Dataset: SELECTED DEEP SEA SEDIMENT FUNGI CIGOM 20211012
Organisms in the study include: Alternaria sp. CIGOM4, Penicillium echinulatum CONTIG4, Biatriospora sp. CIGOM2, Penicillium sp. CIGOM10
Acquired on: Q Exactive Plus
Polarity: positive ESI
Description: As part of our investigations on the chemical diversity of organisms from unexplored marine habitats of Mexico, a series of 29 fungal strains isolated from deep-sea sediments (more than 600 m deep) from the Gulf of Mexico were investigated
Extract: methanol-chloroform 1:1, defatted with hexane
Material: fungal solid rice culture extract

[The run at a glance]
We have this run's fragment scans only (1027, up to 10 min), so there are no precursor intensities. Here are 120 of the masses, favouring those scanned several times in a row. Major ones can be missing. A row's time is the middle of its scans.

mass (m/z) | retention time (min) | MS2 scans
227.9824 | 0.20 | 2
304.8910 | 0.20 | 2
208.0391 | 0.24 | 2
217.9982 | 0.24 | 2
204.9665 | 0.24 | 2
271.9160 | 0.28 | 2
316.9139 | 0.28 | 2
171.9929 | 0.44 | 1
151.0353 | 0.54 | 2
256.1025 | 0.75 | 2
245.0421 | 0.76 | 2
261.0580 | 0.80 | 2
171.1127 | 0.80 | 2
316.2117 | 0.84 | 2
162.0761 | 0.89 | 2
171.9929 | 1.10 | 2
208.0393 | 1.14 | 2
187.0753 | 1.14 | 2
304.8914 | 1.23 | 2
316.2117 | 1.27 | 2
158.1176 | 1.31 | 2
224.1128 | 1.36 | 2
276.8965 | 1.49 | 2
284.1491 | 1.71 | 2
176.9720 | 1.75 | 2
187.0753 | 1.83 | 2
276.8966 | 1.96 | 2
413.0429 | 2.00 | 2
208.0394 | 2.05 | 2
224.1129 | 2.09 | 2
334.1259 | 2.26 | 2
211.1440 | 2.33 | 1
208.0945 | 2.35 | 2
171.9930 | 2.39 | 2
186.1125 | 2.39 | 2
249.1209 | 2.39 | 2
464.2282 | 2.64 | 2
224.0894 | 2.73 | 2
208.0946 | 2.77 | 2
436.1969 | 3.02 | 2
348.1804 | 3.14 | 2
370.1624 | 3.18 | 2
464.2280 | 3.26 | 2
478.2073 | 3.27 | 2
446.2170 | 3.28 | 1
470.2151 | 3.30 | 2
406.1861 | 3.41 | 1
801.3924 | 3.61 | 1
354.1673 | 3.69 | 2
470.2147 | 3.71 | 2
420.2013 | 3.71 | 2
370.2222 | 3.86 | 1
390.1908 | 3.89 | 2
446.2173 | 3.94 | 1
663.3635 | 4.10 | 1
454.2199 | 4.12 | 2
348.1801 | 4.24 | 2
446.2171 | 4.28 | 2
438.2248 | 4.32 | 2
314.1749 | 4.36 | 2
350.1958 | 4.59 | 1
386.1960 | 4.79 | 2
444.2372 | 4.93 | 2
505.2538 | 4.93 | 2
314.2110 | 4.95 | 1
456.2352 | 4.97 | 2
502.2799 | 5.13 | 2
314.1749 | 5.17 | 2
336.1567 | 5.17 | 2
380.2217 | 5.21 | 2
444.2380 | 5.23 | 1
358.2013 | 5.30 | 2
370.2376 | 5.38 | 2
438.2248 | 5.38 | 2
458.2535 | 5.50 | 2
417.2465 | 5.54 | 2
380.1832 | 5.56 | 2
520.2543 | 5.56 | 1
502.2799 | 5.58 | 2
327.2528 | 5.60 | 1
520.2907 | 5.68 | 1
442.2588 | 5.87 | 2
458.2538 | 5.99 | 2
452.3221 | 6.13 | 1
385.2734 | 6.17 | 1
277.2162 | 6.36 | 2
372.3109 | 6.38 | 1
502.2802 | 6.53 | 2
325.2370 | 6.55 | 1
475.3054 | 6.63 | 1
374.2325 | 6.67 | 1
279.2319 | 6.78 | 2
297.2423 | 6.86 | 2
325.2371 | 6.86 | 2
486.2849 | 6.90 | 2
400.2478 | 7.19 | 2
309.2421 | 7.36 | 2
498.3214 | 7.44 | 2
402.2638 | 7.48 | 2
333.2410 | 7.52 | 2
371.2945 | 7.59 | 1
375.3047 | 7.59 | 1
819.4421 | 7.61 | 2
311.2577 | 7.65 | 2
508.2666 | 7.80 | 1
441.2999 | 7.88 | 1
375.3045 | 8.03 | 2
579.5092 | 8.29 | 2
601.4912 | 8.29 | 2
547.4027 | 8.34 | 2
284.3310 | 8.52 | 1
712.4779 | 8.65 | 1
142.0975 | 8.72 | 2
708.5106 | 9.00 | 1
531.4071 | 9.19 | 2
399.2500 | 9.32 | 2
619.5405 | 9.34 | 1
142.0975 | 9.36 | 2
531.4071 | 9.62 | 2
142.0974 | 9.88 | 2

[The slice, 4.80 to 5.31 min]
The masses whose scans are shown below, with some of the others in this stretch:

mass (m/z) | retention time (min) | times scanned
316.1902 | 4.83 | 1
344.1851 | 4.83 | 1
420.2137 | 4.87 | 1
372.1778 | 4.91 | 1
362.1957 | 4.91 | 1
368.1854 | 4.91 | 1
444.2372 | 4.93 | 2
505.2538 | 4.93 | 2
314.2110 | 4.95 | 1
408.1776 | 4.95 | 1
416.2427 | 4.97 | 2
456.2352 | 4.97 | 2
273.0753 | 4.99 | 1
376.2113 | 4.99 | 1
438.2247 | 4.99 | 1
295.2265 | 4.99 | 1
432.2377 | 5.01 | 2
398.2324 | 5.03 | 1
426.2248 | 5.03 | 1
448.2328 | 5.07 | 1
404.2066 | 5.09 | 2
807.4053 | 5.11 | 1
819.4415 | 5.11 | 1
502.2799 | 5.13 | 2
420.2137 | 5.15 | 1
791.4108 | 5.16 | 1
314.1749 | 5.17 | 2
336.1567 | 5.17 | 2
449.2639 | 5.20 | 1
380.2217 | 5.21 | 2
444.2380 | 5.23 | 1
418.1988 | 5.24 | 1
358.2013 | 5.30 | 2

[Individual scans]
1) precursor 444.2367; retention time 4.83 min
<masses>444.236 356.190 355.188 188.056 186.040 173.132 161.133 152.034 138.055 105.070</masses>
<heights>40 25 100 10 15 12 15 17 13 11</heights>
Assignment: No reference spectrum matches. No formula scored well. By mass alone: 138.055 C7H8NO2+, 105.070 C8H9+.

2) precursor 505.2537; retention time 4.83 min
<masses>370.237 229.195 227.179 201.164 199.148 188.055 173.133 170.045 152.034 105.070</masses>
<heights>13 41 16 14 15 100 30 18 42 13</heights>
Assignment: Ion formula probably C26H37N2O8+.
Fragment ions: 105.070 = C8H9+ | 152.034 = C7H6NO3+ | 170.045 = C7H8NO4+ | 188.055 = C7H10NO5+ | 199.148 = C15H19+ | 201.164 = C15H21+ | 227.179 = C17H23+ | 229.195 = C17H25+ | 370.237 = C23H32NO3+

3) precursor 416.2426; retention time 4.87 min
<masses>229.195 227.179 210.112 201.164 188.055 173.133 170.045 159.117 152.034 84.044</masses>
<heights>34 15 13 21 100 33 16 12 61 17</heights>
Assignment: Likely formula C24H33NO5 ([M+H]+, ion C24H34NO5+).
Fragment ions: 84.044 = C4H6NO+ | 152.034 = C7H6NO3+ | 170.045 = C7H8NO4+ | 188.055 = C7H10NO5+ | 201.164 = C15H21+ | 210.112 = C11H16NO3+ | 227.179 = C17H23+ | 229.195 = C17H25+

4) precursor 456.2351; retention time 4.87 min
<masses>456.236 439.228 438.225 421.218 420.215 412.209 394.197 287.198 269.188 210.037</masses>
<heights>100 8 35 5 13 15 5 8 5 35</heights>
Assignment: Likely formula C24H35NO6 ([M+Na]+, ion C24H35NNaO6+).
Fragment ions: 210.037 = C7H9NNaO5+ | 269.188 = C17H26NaO+ | 287.198 = C17H28NaO2+ | 412.209 = C22H31NNaO5+ (loss of C2H4O) | 438.225 = C24H33NNaO5+ (loss of H2O) | 456.236 = C24H35NNaO6+ precursor

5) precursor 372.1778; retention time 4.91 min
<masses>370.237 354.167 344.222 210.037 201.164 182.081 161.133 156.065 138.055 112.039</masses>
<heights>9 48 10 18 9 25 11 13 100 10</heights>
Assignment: Likely formula C19H27NO5 ([M+Na]+, ion C19H27NNaO5+).
Fragment ions: 112.039 = C5H6NO2+ | 138.055 = C7H8NO2+ | 156.065 = C7H10NO3+ | 182.081 = C9H12NO3+ | 201.164 = C15H21+ | 210.037 = C7H9NNaO5+ | 354.167 = C19H25NNaO4+ (loss of H2O)

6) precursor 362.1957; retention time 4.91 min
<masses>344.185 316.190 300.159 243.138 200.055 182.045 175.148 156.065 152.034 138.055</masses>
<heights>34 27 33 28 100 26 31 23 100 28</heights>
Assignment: Likely formula C20H27NO5 ([M+H]+, ion C20H28NO5+).
Fragment ions: 138.055 = C7H8NO2+ | 152.034 = C7H6NO3+ | 156.065 = C7H10NO3+ | 175.148 = C13H19+ | 182.045 = C8H8NO4+ | 200.055 = C8H10NO5+ | 243.138 = C16H19O2+ | 300.159 = C18H22NO3+ (loss of C2H6O2) | 316.190 = C19H26NO3+ (loss of CH2O2) | 344.185 = C20H26NO4+ (loss of H2O)

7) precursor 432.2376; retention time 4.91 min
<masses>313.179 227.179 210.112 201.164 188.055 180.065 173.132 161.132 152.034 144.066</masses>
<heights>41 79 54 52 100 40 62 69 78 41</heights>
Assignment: Likely formula C24H33NO6 ([M+H]+, ion C24H34NO6+).
Fragment ions: 144.066 = C6H10NO3+ | 152.034 = C7H6NO3+ | 180.065 = C9H10NO3+ | 188.055 = C7H10NO5+ | 201.164 = C15H21+ | 210.112 = C11H16NO3+ | 227.179 = C17H23+ | 313.179 = C20H25O3+

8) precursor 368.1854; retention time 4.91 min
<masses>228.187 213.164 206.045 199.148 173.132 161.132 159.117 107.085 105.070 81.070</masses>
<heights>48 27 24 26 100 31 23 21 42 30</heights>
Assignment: Ion formula C22H26NO4+; adduct and structure open.
Fragment ions: 81.070 = C6H9+ | 105.070 = C8H9+ | 107.085 = C8H11+ | 199.148 = C15H19+ | 206.045 = C10H8NO4+ | 213.164 = C16H21+

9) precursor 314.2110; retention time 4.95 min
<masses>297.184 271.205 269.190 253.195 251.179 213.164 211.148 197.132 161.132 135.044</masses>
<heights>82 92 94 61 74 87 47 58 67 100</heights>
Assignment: Ion formula C20H28NO2+; adduct and structure open.
Fragment ions: 135.044 = C8H7O2+ | 197.132 = C15H17+ | 211.148 = C16H19+ | 213.164 = C16H21+ | 251.179 = C19H23+ (loss of CH5NO2) | 253.195 = C19H25+ (loss of CH3NO2) | 269.190 = C19H25O+ (loss of CH3NO) | 271.205 = C19H27O+ (loss of HNCO) | 297.184 = C20H25O2+ (loss of NH3)

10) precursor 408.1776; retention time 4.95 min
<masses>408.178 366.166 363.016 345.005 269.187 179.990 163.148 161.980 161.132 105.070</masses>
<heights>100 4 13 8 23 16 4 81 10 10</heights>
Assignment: Ion formula probably C22H27NNaO5+. This ion alone may not settle the call.
Fragment ions: 105.070 = C8H9+ | 163.148 = C12H19+ | 179.990 = C5H3NNaO5+ | 408.178 = C22H27NNaO5+ precursor

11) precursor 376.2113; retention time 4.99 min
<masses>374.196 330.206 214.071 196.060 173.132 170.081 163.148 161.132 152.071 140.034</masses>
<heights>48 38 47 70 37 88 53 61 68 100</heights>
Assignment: Likely formula C21H29NO5 ([M+H]+, ion C21H30NO5+).
Fragment ions: 140.034 = C6H6NO3+ | 152.071 = C8H10NO2+ | 163.148 = C12H19+ | 170.081 = C8H12NO3+ | 196.060 = C9H10NO4+ | 214.071 = C9H12NO5+ | 330.206 = C20H28NO3+ (loss of CH2O2)
Chance of each structure for C21H29NO5 [M+H]+: N-Demethylophiosetin, CC=CC1C=CC2CC(CO)CCC2C1(C)C(O)=C1C(=O)NC(CO)C1=O: 0.19 | CC1CCC2C(C=CC3C2C(=O)C24C(=O)N(C)C(CO)C2(O)OC(C)C34)C1: 0.08 | not listed: 0.73

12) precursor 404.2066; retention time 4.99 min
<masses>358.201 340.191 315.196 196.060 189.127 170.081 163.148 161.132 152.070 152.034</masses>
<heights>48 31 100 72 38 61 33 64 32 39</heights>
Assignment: Likely formula C22H29NO6 ([M+H]+, ion C22H30NO6+).
Fragment ions: 152.034 = C7H6NO3+ | 152.070 = C8H10NO2+ | 163.148 = C12H19+ | 170.081 = C8H12NO3+ | 189.127 = C13H17O+ | 196.060 = C9H10NO4+ | 315.196 = C20H27O3+ (loss of C2H3NO3) | 340.191 = C21H26NO3+ (loss of CH2O2 + H2O) | 358.201 = C21H28NO4+ (loss of CH2O2)

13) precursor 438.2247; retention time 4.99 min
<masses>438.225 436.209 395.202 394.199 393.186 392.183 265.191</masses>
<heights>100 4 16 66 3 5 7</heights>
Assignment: Likely formula C24H33NO5 ([M+Na]+, ion C24H33NNaO5+).
Fragment ions: 392.183 = C22H27NNaO4+ (loss of C2H6O) | 394.199 = C22H29NNaO4+ (loss of C2H4O) | 438.225 = C24H33NNaO5+ precursor

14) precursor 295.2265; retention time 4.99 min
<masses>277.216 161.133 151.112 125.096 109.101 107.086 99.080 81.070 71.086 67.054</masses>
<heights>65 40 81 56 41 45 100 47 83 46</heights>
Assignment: Ion formula C18H31O3+; adduct and structure open.
Fragment ions: 67.054 = C5H7+ | 71.086 = C5H11+ | 81.070 = C6H9+ | 99.080 = C6H11O+ | 107.086 = C8H11+ | 109.101 = C8H13+ | 125.096 = C8H13O+ | 151.112 = C10H15O+ | 277.216 = C18H29O2+ (loss of H2O)

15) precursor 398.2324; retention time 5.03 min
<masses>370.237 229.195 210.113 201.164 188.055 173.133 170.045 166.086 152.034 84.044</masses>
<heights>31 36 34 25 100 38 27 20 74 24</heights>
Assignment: Likely formula C24H31NO4 ([M+H]+, ion C24H32NO4+).
Fragment ions: 84.044 = C4H6NO+ | 152.034 = C7H6NO3+ | 166.086 = C9H12NO2+ | 170.045 = C7H8NO4+ | 201.164 = C15H21+ | 210.113 = C11H16NO3+ | 229.195 = C17H25+ | 370.237 = C23H32NO3+ (loss of CO)
Chance of each structure for C24H31NO4 [M+H]+: Altercrasin E, CC=CC1C=C2C=CC3CC(C)CCC3C2(C)C(=O)C12C(=O)NC(C(C)O)C2=O: 0.15 | CC=CC=CC1C=CC2CC(C)C=CC2C1(C)C(O)=C1C(=O)NC(C(C)O)C1=O (in silico): 0.10 | not listed: 0.75

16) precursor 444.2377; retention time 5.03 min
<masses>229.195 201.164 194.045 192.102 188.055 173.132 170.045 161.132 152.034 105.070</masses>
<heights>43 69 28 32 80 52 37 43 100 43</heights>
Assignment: Likely formula C25H33NO6 ([M+H]+, ion C25H34NO6+).
Fragment ions: 105.070 = C8H9+ | 152.034 = C7H6NO3+ | 170.045 = C7H8NO4+ | 188.055 = C7H10NO5+ | 192.102 = C11H14NO2+ | 194.045 = C9H8NO4+ | 201.164 = C15H21+ | 229.195 = C17H25+

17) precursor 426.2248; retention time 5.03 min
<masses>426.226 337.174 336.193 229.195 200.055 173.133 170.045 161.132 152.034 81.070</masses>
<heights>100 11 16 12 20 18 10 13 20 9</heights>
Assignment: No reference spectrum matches. Formula candidates: C18H37NO8P+, score 0.20; C23H33NNaO5+, score 0.08. By mass alone: 170.045 C7H8NO4+, 81.070 C6H9+.

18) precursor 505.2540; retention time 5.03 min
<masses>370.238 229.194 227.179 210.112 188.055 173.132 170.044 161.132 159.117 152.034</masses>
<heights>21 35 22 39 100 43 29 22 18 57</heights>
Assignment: Ion formula probably C26H37N2O8+.
Fragment ions: 152.034 = C7H6NO3+ | 170.044 = C7H8NO4+ | 188.055 = C7H10NO5+ | 210.112 = C11H16NO3+ | 227.179 = C17H23+ | 229.194 = C17H25+ | 370.238 = C23H32NO3+

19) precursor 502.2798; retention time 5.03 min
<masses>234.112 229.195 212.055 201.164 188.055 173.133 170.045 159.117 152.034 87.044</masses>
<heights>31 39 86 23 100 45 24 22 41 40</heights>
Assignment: Likely formula C28H39NO7 ([M+H]+, ion C28H40NO7+).
Fragment ions: 87.044 = C4H7O2+ | 152.034 = C7H6NO3+ | 170.045 = C7H8NO4+ | 188.055 = C7H10NO5+ | 201.164 = C15H21+ | 212.055 = C9H10NO5+ | 229.195 = C17H25+ | 234.112 = C13H16NO3+

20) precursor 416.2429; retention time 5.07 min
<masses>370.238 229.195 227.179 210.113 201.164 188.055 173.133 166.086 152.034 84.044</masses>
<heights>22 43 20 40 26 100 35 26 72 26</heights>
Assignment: Likely formula C24H33NO5 ([M+H]+, ion C24H34NO5+).
Fragment ions: 84.044 = C4H6NO+ | 152.034 = C7H6NO3+ | 166.086 = C9H12NO2+ | 188.055 = C7H10NO5+ | 201.164 = C15H21+ | 210.113 = C11H16NO3+ | 227.179 = C17H23+ | 229.195 = C17H25+ | 370.238 = C23H32NO3+ (loss of CH2O2)

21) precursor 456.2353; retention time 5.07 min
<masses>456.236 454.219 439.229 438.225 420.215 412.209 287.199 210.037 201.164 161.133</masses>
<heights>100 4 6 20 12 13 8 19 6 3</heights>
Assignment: Likely formula C24H35NO6 ([M+Na]+, ion C24H35NNaO6+).
Fragment ions: 201.164 = C15H21+ | 210.037 = C7H9NNaO5+ | 287.199 = C17H28NaO2+ | 412.209 = C22H31NNaO5+ (loss of C2H4O) | 438.225 = C24H33NNaO5+ (loss of H2O) | 456.236 = C24H35NNaO6+ precursor

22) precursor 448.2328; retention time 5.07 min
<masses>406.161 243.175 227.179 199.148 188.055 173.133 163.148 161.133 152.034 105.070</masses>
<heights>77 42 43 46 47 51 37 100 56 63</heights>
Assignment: Ion formula probably C24H34NO7+.
Fragment ions: 105.070 = C8H9+ | 152.034 = C7H6NO3+ | 163.148 = C12H19+ | 188.055 = C7H10NO5+ | 199.148 = C15H19+ | 227.179 = C17H23+ | 243.175 = C17H23O+

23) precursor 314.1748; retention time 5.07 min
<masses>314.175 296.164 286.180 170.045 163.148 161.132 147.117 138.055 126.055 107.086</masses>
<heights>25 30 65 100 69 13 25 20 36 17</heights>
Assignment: Ion formula C19H24NO3+; adduct and structure open.
Fragment ions: 107.086 = C8H11+ | 126.055 = C6H8NO2+ | 138.055 = C7H8NO2+ | 147.117 = C11H15+ | 163.148 = C12H19+ | 286.180 = C18H24NO2+ (loss of CO) | 296.164 = C19H22NO2+ (loss of H2O) | 314.175 = C19H24NO3+ precursor

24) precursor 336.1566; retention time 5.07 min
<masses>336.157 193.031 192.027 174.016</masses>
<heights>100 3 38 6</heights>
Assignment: Ion formula C19H23NNaO3+; adduct and structure open. This ion alone may not settle the call.

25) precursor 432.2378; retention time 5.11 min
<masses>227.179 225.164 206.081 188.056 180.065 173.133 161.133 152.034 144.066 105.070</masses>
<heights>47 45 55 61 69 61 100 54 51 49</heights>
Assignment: Likely formula C24H33NO6 ([M+H]+, ion C24H34NO6+).
Fragment ions: 105.070 = C8H9+ | 144.066 = C6H10NO3+ | 152.034 = C7H6NO3+ | 180.065 = C9H10NO3+ | 188.056 = C7H10NO5+ | 206.081 = C11H12NO3+ | 225.164 = C17H21+ | 227.179 = C17H23+

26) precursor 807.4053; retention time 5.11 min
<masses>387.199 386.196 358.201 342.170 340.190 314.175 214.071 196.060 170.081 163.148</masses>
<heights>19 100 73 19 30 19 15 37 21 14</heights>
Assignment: Ion formula probably C44H59N2O12+.
Fragment ions: 163.148 = C12H19+ | 170.081 = C8H12NO3+ | 196.060 = C9H10NO4+ | 214.071 = C9H12NO5+ | 314.175 = C19H24NO3+ | 340.190 = C21H26NO3+ | 342.170 = C20H24NO4+ | 358.201 = C21H28NO4+ | 386.196 = C22H28NO5+

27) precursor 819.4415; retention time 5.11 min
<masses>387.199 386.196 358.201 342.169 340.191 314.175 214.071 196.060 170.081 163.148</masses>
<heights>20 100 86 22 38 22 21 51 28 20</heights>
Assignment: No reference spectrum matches. No formula scored well. By mass alone: 170.081 C8H12NO3+, 163.148 C12H19+.

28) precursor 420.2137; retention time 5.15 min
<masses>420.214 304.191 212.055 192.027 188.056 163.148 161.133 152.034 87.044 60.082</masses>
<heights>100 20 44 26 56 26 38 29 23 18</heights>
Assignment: Ion formula probably C24H31NNaO4+. This ion alone may not settle the call.
Fragment ions: 87.044 = C4H7O2+ | 152.034 = C7H6NO3+ | 163.148 = C12H19+ | 192.027 = C7H7NNaO4+ | 304.191 = C18H26NO3+ | 420.214 = C24H31NNaO4+ precursor

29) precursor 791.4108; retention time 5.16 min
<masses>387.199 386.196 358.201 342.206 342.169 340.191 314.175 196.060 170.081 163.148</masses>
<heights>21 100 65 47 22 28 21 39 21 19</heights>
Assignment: Ion formula probably C44H59N2O11+.
Fragment ions: 163.148 = C12H19+ | 170.081 = C8H12NO3+ | 196.060 = C9H10NO4+ | 314.175 = C19H24NO3+ | 340.191 = C21H26NO3+ | 342.206 = C21H28NO3+ | 358.201 = C21H28NO4+ | 386.196 = C22H28NO5+

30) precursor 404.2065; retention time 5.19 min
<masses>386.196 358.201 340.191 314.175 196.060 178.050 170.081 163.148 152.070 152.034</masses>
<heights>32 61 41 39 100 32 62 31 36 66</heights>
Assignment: Likely formula C22H29NO6 ([M+H]+, ion C22H30NO6+).
Fragment ions: 152.034 = C7H6NO3+ | 152.070 = C8H10NO2+ | 163.148 = C12H19+ | 170.081 = C8H12NO3+ | 178.050 = C9H8NO3+ | 196.060 = C9H10NO4+ | 314.175 = C19H24NO3+ (loss of C3H6O3) | 340.191 = C21H26NO3+ (loss of CH2O2 + H2O) | 358.201 = C21H28NO4+ (loss of CH2O2) | 386.196 = C22H28NO5+ (loss of H2O)

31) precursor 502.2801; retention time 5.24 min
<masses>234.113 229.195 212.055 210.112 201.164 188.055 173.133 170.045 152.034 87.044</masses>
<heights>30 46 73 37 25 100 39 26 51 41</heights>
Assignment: Likely formula C28H39NO7 ([M+H]+, ion C28H40NO7+).
Fragment ions: 87.044 = C4H7O2+ | 152.034 = C7H6NO3+ | 170.045 = C7H8NO4+ | 188.055 = C7H10NO5+ | 201.164 = C15H21+ | 210.112 = C11H16NO3+ | 212.055 = C9H10NO5+ | 229.195 = C17H25+ | 234.113 = C13H16NO3+

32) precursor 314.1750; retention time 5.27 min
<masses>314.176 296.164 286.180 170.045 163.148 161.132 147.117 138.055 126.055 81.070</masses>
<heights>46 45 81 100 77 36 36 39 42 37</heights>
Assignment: Ion formula C19H24NO3+; adduct and structure open.
Fragment ions: 81.070 = C6H9+ | 126.055 = C6H8NO2+ | 138.055 = C7H8NO2+ | 147.117 = C11H15+ | 163.148 = C12H19+ | 286.180 = C18H24NO2+ (loss of CO) | 296.164 = C19H22NO2+ (loss of H2O) | 314.176 = C19H24NO3+ precursor

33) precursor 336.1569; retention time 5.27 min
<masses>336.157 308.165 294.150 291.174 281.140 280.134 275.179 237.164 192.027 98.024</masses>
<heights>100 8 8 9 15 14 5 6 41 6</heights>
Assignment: Ion formula C19H23NNaO3+; adduct and structure open. This ion alone may not settle the call.

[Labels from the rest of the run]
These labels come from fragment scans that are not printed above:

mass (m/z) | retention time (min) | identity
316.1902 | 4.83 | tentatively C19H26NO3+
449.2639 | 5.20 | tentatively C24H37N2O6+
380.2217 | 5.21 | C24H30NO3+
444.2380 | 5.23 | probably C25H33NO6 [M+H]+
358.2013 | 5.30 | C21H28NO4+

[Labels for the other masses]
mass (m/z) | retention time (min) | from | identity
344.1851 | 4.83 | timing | probably [M+H-H2O]+ of the molecule that gives 362.1957 (C20H27NO5)
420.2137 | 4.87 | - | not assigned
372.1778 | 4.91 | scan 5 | probably C19H27NO5 [M+Na]+
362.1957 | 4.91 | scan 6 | probably C20H27NO5 [M+H]+
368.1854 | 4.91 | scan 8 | C22H26NO4+
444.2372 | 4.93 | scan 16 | probably C25H33NO6 [M+H]+
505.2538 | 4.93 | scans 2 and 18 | tentatively C26H37N2O8+
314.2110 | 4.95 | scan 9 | C20H28NO2+
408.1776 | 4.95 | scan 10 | tentatively C22H27NNaO5+
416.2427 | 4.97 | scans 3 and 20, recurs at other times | probably C24H33NO5 [M+H]+ (perhaps background, or a peak's tail)
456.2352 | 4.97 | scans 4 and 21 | probably C24H35NO6 [M+Na]+
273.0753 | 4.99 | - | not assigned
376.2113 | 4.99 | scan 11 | probably C21H29NO5 [M+H]+
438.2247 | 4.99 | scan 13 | probably C24H33NO5 [M+Na]+
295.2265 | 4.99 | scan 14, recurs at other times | C18H31O3+ (perhaps background, or a peak's tail)
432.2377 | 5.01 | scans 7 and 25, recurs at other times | probably C24H33NO6 [M+H]+ (perhaps background, or a peak's tail)
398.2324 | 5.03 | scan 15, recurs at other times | probably C24H31NO4 [M+H]+ (perhaps background, or a peak's tail)
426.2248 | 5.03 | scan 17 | not assigned
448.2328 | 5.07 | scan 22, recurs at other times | tentatively C24H34NO7+ (perhaps background, or a peak's tail)
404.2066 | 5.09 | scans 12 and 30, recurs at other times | probably C22H29NO6 [M+H]+ (perhaps background, or a peak's tail)
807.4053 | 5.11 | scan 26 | tentatively C44H59N2O12+
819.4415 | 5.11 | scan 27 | not assigned
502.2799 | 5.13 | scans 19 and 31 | probably C28H39NO7 [M+H]+
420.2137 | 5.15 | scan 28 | tentatively C24H31NNaO4+
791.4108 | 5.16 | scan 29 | tentatively C44H59N2O11+
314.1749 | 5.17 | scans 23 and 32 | C19H24NO3+
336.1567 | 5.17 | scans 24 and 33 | probably C19H23NNaO3+
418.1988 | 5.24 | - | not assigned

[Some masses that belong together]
- At 4.91 min, 2 masses probably come from one molecule, C20H27NO5: 362.1957 [M+H]+ and 344.1851 [M+H-H2O]+.